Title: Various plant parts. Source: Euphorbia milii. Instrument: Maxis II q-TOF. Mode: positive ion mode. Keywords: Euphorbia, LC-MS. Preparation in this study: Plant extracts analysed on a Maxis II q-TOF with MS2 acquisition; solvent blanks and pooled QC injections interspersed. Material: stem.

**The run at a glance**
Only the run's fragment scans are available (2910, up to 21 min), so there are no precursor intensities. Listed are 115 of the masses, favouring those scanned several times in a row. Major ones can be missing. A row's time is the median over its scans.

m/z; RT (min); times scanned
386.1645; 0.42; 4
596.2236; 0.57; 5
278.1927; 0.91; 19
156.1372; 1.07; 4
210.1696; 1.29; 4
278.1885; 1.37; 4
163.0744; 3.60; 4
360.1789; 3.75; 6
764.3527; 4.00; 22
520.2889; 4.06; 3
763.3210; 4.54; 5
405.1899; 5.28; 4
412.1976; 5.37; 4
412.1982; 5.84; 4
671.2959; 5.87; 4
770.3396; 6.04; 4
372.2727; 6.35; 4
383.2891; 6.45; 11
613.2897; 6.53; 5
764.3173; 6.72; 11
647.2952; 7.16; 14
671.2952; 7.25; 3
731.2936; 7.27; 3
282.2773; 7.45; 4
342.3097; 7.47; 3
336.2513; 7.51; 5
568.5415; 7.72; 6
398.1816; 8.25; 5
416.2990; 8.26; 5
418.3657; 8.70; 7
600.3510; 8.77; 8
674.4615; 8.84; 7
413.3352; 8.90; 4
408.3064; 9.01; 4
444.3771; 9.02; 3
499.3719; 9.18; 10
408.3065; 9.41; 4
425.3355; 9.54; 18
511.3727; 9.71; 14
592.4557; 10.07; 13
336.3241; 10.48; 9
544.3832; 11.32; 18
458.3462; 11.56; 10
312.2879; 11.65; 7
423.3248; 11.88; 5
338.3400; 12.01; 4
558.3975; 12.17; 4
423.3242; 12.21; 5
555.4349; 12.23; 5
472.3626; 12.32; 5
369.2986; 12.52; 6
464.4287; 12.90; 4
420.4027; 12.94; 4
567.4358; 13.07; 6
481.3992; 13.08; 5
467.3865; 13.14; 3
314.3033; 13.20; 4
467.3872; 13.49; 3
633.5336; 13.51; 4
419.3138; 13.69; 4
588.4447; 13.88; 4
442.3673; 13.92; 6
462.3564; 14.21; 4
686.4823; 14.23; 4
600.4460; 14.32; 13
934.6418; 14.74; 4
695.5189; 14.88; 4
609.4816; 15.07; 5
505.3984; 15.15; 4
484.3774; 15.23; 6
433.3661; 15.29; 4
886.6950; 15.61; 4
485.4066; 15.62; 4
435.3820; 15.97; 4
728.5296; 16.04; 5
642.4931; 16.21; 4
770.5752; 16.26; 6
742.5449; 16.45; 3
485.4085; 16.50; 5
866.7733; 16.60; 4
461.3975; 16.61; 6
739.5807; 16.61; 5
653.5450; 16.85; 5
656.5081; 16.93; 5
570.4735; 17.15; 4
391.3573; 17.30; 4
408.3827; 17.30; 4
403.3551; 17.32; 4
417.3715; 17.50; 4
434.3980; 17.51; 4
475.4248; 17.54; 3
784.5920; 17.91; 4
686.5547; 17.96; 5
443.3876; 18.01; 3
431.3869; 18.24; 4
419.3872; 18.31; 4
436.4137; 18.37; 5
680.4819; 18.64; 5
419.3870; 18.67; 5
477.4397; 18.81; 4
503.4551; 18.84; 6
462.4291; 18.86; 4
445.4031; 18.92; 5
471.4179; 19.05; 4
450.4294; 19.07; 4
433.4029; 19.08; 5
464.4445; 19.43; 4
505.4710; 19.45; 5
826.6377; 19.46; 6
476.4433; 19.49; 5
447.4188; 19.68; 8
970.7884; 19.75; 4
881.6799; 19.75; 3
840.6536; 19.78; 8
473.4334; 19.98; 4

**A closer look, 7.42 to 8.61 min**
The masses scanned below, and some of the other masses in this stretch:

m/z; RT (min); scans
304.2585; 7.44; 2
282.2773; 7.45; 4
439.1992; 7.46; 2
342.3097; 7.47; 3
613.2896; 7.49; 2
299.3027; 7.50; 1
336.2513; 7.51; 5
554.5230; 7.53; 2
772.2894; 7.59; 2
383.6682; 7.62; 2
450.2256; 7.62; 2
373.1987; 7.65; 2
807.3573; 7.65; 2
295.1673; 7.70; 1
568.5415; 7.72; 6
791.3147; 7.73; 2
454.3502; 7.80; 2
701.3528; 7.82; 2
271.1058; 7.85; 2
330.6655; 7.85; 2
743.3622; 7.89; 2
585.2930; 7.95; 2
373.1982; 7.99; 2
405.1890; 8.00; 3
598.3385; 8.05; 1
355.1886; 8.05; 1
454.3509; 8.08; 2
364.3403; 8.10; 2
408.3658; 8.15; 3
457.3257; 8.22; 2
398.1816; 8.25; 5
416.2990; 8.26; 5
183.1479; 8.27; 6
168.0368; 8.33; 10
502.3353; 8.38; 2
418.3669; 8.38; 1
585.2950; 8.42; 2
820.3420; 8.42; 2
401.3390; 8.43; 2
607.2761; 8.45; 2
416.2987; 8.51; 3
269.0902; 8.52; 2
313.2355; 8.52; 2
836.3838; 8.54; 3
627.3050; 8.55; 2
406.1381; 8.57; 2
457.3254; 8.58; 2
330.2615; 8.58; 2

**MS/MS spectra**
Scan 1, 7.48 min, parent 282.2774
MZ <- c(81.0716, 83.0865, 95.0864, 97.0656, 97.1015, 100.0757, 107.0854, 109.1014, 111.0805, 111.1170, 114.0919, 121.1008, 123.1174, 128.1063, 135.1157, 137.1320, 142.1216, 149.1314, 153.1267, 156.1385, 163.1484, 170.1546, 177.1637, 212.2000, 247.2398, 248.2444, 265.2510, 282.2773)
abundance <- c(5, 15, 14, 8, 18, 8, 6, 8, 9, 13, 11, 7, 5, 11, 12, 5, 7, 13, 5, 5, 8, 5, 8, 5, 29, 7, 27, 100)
The ion is C18H36NO+.
Annotated peaks:
  282.2773 = C18H36NO+ (precursor)
  265.2510 = C18H33O+ (NH3 lost)
  247.2398 = C18H31+ (H2O + NH3 lost)
  212.2000 = C13H26NO+ (C5H10 lost)
  170.1546 = C10H20NO+
  156.1385 = C9H18NO+
  153.1267 = C10H17O+
  149.1314 = C11H17+
  142.1216 = C8H16NO+
  137.1320 = C10H17+
  135.1157 = C10H15+
  128.1063 = C7H14NO+
  123.1174 = C9H15+
  121.1008 = C9H13+
  114.0919 = C6H12NO+
  111.1170 = C8H15+
  111.0805 = C7H11O+
  109.1014 = C8H13+
  107.0854 = C8H11+
  100.0757 = C5H10NO+
  97.1015 = C7H13+
  97.0656 = C6H9O+
  95.0864 = C7H11+
  83.0865 = C6H11+
  81.0716 = C6H9+

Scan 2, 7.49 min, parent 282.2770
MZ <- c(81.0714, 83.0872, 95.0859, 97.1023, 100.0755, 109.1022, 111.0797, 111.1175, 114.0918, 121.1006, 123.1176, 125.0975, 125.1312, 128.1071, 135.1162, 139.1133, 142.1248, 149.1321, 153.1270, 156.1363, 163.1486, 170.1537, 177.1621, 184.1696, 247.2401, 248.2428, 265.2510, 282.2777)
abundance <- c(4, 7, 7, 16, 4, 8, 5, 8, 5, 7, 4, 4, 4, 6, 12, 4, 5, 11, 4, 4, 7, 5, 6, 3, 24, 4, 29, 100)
C18H35NO, seen as [M+H]+: FA 18:1 amide.
Annotated peaks:
  282.2777 = C18H36NO+ (precursor)
  265.2510 = C18H33O+ (NH3 lost)
  247.2401 = C18H31+ (H2O + NH3 lost)
  184.1696 = C11H22NO+ (C7H14 lost)
  170.1537 = C10H20NO+
  156.1363 = C9H18NO+
  153.1270 = C10H17O+
  149.1321 = C11H17+
  139.1133 = C9H15O+
  135.1162 = C10H15+
  128.1071 = C7H14NO+
  125.1312 = C9H17+
  125.0975 = C8H13O+
  123.1176 = C9H15+
  121.1006 = C9H13+
  114.0918 = C6H12NO+
  111.1175 = C8H15+
  111.0797 = C7H11O+
  109.1022 = C8H13+
  100.0755 = C5H10NO+
  97.1023 = C7H13+
  95.0859 = C7H11+
  83.0872 = C6H11+
  81.0714 = C6H9+

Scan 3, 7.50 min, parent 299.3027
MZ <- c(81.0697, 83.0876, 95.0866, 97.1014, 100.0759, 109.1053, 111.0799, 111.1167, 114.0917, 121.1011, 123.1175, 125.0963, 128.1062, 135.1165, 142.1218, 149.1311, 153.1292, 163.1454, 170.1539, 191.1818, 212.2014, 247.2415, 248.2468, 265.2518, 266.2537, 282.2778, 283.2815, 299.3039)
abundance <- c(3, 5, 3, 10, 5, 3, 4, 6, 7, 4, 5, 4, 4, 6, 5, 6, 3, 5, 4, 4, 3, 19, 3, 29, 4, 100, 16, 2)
Comes out with scan 2, and the two masses fit one molecule, C18H35NO, as [M+H]+ there and [M+NH4]+ here. The ion is then C18H39N2O+.
Annotated peaks:
  299.3039 = C18H39N2O+ (precursor)
  282.2778 = C18H36NO+ (NH3 lost)
  149.1311 = C11H17+
  142.1218 = C8H16NO+
  135.1165 = C10H15+
  128.1062 = C7H14NO+
  125.0963 = C8H13O+
  123.1175 = C9H15+
  114.0917 = C6H12NO+
  111.1167 = C8H15+
  111.0799 = C7H11O+
  100.0759 = C5H10NO+
  97.1014 = C7H13+

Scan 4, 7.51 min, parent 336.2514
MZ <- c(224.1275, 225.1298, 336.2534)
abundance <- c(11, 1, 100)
The ion is C20H34NO3+.
Annotated peaks:
  336.2534 = C20H34NO3+ (precursor)
  224.1275 = C12H18NO3+

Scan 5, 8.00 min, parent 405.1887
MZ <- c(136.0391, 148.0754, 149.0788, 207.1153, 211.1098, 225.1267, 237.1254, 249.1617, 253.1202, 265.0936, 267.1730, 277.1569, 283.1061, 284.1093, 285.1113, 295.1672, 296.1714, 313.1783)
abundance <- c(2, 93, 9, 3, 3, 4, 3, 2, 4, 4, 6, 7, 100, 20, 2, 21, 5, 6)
Likely metal adduct ion.

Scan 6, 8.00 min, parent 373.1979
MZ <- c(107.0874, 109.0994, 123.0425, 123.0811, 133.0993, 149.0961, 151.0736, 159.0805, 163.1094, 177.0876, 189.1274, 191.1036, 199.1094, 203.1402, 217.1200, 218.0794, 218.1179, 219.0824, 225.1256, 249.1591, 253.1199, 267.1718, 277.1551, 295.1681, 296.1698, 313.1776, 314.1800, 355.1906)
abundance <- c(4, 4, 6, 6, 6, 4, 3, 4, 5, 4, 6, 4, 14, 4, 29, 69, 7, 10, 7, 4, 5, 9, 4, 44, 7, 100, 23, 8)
Best ion formula, uncertain: C22H29O5+.
Annotated peaks:
  355.1906 = C22H27O4+ (H2O lost)
  313.1776 = C20H25O3+ (C2H4O2 lost)
  295.1681 = C20H23O2+ (C2H6O3 lost)
  277.1551 = C20H21O+
  267.1718 = C19H23O+
  253.1199 = C17H17O2+
  225.1256 = C16H17O+
  217.1200 = C14H17O2+
  199.1094 = C14H15O+
  189.1274 = C13H17O+
  159.0805 = C11H11O+
  149.0961 = C10H13O+
  133.0993 = C10H13+
  123.0811 = C8H11O+
  123.0425 = C7H7O2+

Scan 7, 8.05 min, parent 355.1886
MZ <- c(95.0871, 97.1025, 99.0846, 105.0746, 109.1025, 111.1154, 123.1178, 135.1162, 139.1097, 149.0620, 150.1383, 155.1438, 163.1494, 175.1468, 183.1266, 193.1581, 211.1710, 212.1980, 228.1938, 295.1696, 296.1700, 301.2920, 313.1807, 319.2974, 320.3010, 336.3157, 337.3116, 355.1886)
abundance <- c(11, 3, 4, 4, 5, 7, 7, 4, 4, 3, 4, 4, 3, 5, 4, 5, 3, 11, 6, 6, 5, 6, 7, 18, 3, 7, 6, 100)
Mass differences fit C2H4O2 to 295.1696. By mass alone: 163.1494 C12H19+, 123.1178 C9H15+, 111.1154 C8H15+, 109.1025 C8H13+, 97.1025 C7H13+, 95.0871 C7H11+. Formula: undetermined. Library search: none.

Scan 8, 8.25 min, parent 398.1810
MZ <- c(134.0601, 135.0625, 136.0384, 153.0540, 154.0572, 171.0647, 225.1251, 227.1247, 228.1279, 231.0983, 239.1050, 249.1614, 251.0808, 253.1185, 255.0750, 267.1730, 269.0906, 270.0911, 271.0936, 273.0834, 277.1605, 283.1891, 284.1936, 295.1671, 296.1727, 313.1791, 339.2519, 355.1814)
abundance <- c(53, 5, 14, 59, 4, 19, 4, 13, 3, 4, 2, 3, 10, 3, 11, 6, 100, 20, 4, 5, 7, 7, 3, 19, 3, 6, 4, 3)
Formula: undetermined. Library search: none.

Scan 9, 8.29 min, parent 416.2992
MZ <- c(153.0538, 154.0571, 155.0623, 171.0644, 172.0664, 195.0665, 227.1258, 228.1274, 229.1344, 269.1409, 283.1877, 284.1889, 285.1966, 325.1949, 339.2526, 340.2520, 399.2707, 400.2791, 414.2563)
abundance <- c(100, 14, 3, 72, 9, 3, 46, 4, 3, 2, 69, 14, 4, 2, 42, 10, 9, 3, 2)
Likely formula C22H38O6 ([M+NH4]+, ion C22H42NO6+).
Annotated peaks:
  399.2707 = C22H39O6+ (NH3 lost)
  339.2526 = C20H35O4+ (C2H7NO2 lost)
  283.1877 = C16H27O4+
  227.1258 = C12H19O4+
  171.0644 = C8H11O4+
  153.0538 = C8H9O3+

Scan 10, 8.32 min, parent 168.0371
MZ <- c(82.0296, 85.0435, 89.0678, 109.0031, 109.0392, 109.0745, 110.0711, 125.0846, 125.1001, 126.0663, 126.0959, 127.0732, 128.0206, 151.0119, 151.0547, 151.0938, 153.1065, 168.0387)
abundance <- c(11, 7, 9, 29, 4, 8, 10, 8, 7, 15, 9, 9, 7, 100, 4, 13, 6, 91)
Candidate ion formulas, none certain: C4H7N3NaO3+ 0.10. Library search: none.

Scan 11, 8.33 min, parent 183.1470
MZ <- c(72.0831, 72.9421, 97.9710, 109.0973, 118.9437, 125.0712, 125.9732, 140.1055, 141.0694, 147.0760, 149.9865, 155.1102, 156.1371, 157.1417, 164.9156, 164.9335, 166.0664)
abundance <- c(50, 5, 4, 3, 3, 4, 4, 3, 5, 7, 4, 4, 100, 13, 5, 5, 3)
Likely formula C10H18N2O ([M+H]+, ion C10H19N2O+). A better scan would help confirm this.
Annotated peaks:
  156.1371 = C9H18NO+ (HCN lost)

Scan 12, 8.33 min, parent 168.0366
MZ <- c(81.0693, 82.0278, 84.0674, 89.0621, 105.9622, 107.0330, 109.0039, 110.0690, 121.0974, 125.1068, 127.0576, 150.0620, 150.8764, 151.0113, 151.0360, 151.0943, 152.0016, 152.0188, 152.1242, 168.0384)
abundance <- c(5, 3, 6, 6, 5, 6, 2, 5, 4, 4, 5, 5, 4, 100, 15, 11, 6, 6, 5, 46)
Candidate ion formulas, none certain: C4H7N3NaO3+ 0.22. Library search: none.

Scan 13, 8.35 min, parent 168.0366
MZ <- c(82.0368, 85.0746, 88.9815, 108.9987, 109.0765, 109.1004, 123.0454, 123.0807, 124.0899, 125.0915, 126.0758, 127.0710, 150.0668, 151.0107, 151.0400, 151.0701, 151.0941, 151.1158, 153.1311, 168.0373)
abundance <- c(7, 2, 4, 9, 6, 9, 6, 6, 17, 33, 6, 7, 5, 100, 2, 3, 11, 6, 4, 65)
Mass differences fit NH3 to 151.0107. Formula: undetermined. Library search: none.

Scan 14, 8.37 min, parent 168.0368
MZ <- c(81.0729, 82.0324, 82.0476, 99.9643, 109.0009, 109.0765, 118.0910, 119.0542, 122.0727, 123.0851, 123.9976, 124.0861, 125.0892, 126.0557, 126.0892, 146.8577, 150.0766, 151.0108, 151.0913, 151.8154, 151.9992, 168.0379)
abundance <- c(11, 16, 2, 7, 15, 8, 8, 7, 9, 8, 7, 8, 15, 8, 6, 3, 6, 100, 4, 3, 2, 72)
Mass differences fit NH3 to 151.0108. Formula: undetermined. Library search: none.

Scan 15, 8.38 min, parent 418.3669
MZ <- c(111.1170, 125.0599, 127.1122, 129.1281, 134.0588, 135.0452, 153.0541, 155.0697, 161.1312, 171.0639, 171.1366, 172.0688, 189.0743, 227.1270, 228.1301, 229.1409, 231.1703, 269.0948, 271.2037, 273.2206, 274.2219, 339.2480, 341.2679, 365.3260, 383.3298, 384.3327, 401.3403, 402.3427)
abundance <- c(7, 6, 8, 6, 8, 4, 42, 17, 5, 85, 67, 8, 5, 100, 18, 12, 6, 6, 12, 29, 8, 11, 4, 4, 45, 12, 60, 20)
Likely formula C27H44O2 ([M+NH4]+, ion C27H48NO2+). Some main peaks are unassigned, so the spectrum may be mixed.

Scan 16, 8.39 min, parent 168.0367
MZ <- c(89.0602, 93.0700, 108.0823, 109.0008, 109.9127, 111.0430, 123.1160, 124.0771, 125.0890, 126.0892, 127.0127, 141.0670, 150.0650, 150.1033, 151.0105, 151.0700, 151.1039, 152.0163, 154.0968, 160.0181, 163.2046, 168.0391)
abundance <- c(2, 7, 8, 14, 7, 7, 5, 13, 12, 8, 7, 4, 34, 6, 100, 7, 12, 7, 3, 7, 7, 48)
Mass differences fit NH3 to 151.0105. Formula: undetermined. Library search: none.

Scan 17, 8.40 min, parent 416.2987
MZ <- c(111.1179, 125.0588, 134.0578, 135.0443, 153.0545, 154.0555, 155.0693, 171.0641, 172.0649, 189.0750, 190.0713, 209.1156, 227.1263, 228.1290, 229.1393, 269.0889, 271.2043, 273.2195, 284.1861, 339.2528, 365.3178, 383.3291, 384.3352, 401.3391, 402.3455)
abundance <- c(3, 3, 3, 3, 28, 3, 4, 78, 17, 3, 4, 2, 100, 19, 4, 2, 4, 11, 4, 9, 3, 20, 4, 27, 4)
Best ion formula, uncertain: C22H42NO6+. Class: Carboxylic acids and derivatives. A better scan would help confirm this.
Annotated peaks:
  339.2528 = C20H35O4+ (C2H7NO2 lost)
  273.2195 = C19H29O+
  227.1263 = C12H19O4+
  171.0641 = C8H11O4+
  155.0693 = C8H11O3+
  153.0545 = C8H9O3+

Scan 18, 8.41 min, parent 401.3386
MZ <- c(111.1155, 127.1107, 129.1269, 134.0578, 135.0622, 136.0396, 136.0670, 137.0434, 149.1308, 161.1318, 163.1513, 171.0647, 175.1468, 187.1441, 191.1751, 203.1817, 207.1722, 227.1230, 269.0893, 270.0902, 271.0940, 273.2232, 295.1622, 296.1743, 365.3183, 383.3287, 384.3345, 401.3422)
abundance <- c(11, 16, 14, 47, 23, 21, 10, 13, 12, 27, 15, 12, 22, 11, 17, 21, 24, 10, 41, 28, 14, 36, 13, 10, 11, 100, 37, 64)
Elutes with scan 15, and the two masses fit one molecule, C27H44O2, as [M+NH4]+ there and [M+H]+ here. That would make the ion C27H45O2+.
Annotated peaks:
  401.3422 = C27H45O2+ (precursor)
  383.3287 = C27H43O+ (H2O lost)
  365.3183 = C27H41+ (2 H2O lost)
  273.2232 = C19H29O+
  207.1722 = C14H23O+
  175.1468 = C13H19+
  161.1318 = C12H17+
  149.1308 = C11H17+
  129.1269 = C8H17O+
  127.1107 = C8H15O+
  111.1155 = C8H15+
Candidates, with the chance of each:
  0.24 alfacalcidol, C=C1C(=CC=C2CCCC3(C)C2CCC3C(C)CCCC(C)C)CC(O)CC1O as [M+H]+
  0.06 7alpha,25-dihydroxycholesterol, CC(CCCC(C)(C)O)C1CCC2C3C(O)C=C4CC(O)CCC4(C)C3CCC12C as [M+H-H2O]+
  0.03 3beta-hydroxy-5-cholesten-26-al, CC(C=O)CCCC(C)C1CCC2C3CC=C4CC(O)CCC4(C)C3CCC12C as [M+H]+
  0.67 something else

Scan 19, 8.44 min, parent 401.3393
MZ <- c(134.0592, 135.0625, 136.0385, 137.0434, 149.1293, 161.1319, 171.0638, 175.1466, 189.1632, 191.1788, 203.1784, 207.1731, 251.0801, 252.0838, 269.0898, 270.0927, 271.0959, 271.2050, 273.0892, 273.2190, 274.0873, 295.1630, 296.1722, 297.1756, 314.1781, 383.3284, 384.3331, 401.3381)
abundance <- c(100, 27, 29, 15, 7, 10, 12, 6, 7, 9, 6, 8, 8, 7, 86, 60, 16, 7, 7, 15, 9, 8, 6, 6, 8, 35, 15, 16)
Elutes with scan 15, and together they fit one molecule, C27H44O2, as [M+NH4]+ there and [M+H]+ here. The ion is then C27H45O2+.

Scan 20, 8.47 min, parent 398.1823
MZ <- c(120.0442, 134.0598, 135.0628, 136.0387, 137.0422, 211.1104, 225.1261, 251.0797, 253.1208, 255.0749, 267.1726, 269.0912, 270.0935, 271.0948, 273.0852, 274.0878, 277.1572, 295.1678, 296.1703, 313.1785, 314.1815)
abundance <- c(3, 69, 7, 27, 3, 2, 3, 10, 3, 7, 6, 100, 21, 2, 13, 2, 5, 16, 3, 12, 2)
Formula: undetermined. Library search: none.

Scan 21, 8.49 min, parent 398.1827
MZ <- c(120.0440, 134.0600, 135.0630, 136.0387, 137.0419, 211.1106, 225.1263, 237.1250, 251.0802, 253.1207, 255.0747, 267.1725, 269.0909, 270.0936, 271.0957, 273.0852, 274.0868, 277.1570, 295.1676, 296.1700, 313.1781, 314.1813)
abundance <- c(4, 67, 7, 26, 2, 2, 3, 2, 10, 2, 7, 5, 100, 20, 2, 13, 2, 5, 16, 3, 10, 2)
Formula: undetermined. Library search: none.

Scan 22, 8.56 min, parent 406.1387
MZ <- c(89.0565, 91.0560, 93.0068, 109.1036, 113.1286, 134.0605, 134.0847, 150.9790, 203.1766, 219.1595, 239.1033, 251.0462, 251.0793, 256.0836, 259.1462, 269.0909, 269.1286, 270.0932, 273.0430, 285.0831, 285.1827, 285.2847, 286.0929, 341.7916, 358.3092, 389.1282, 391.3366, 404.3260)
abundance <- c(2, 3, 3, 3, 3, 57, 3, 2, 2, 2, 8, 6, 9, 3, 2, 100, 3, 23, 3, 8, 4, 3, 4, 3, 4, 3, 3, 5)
Candidate ion formulas, none certain: C22H20N3O5+ 0.19. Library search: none.

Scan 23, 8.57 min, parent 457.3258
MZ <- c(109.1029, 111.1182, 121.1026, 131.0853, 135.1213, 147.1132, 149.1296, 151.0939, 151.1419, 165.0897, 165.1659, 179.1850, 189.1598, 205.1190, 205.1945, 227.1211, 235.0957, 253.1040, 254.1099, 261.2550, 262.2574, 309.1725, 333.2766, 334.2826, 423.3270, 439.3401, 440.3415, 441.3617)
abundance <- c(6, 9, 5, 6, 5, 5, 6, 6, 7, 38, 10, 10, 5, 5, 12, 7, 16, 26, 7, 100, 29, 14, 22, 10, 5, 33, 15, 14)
By mass alone: 121.1026 C9H13+, 111.1182 C8H15+. Formula: undetermined. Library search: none.

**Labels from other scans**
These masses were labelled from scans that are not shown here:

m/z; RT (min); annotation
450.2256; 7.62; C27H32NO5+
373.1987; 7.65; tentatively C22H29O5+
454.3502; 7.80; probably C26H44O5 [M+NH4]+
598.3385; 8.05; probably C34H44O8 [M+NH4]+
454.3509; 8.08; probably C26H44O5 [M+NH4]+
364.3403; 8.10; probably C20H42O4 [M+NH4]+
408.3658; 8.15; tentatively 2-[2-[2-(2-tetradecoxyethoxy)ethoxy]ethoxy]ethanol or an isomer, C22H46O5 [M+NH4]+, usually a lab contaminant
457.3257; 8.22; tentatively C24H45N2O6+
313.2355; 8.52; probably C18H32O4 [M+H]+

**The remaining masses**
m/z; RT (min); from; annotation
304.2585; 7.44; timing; probably [M+Na]+ of the molecule that gives 282.2773 (putatively FA 18:1 amide), usually a lab contaminant
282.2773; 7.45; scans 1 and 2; putatively FA 18:1 amide, C18H35NO [M+H]+, usually a lab contaminant
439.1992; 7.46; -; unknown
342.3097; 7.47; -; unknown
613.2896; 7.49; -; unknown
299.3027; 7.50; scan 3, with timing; probably [M+NH4]+ of the molecule that gives 282.2773 (putatively FA 18:1 amide), usually a lab contaminant
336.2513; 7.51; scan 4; C20H34NO3+
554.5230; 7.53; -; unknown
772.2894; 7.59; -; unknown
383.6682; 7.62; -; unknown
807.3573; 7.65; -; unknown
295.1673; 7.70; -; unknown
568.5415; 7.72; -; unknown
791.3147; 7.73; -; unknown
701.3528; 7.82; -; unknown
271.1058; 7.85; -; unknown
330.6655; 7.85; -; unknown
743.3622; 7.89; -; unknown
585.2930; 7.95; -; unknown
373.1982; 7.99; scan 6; tentatively C22H29O5+
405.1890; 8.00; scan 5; probably a metal adduct ion
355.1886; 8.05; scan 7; unknown
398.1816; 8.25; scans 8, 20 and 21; unknown
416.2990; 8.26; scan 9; probably C22H38O6 [M+NH4]+
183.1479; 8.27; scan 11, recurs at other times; probably C10H18N2O [M+H]+ (perhaps background, or a peak's tail)
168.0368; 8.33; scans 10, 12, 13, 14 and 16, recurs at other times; unknown (perhaps background, or a peak's tail)
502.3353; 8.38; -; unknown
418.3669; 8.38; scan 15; probably C27H44O2 [M+NH4]+ (the spectrum may be mixed)
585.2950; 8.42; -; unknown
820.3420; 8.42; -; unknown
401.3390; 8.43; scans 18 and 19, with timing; probably [M+H]+ of the molecule that gives 418.3669 (C27H44O2)
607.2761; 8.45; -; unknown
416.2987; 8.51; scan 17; tentatively C22H42NO6+
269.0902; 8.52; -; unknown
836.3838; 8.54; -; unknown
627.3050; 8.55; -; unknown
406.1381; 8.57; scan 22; unknown
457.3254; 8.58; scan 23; unknown
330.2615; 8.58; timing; probably [M+NH4]+ of the molecule that gives 313.2355 (C18H32O4)

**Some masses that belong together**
- At 7.45 min, 3 masses probably come from one molecule, putatively FA 18:1 amide (C18H35NO), usually a lab contaminant: 282.2773 [M+H]+, 304.2585 [M+Na]+ and 299.3027 [M+NH4]+.
- At 8.38 min, 2 masses probably come from one molecule, C27H44O2: 418.3669 [M+NH4]+ and 401.3390 [M+H]+.
- At 8.52 min, 2 masses probably come from one molecule, C18H32O4: 313.2355 [M+H]+ and 330.2615 [M+NH4]+.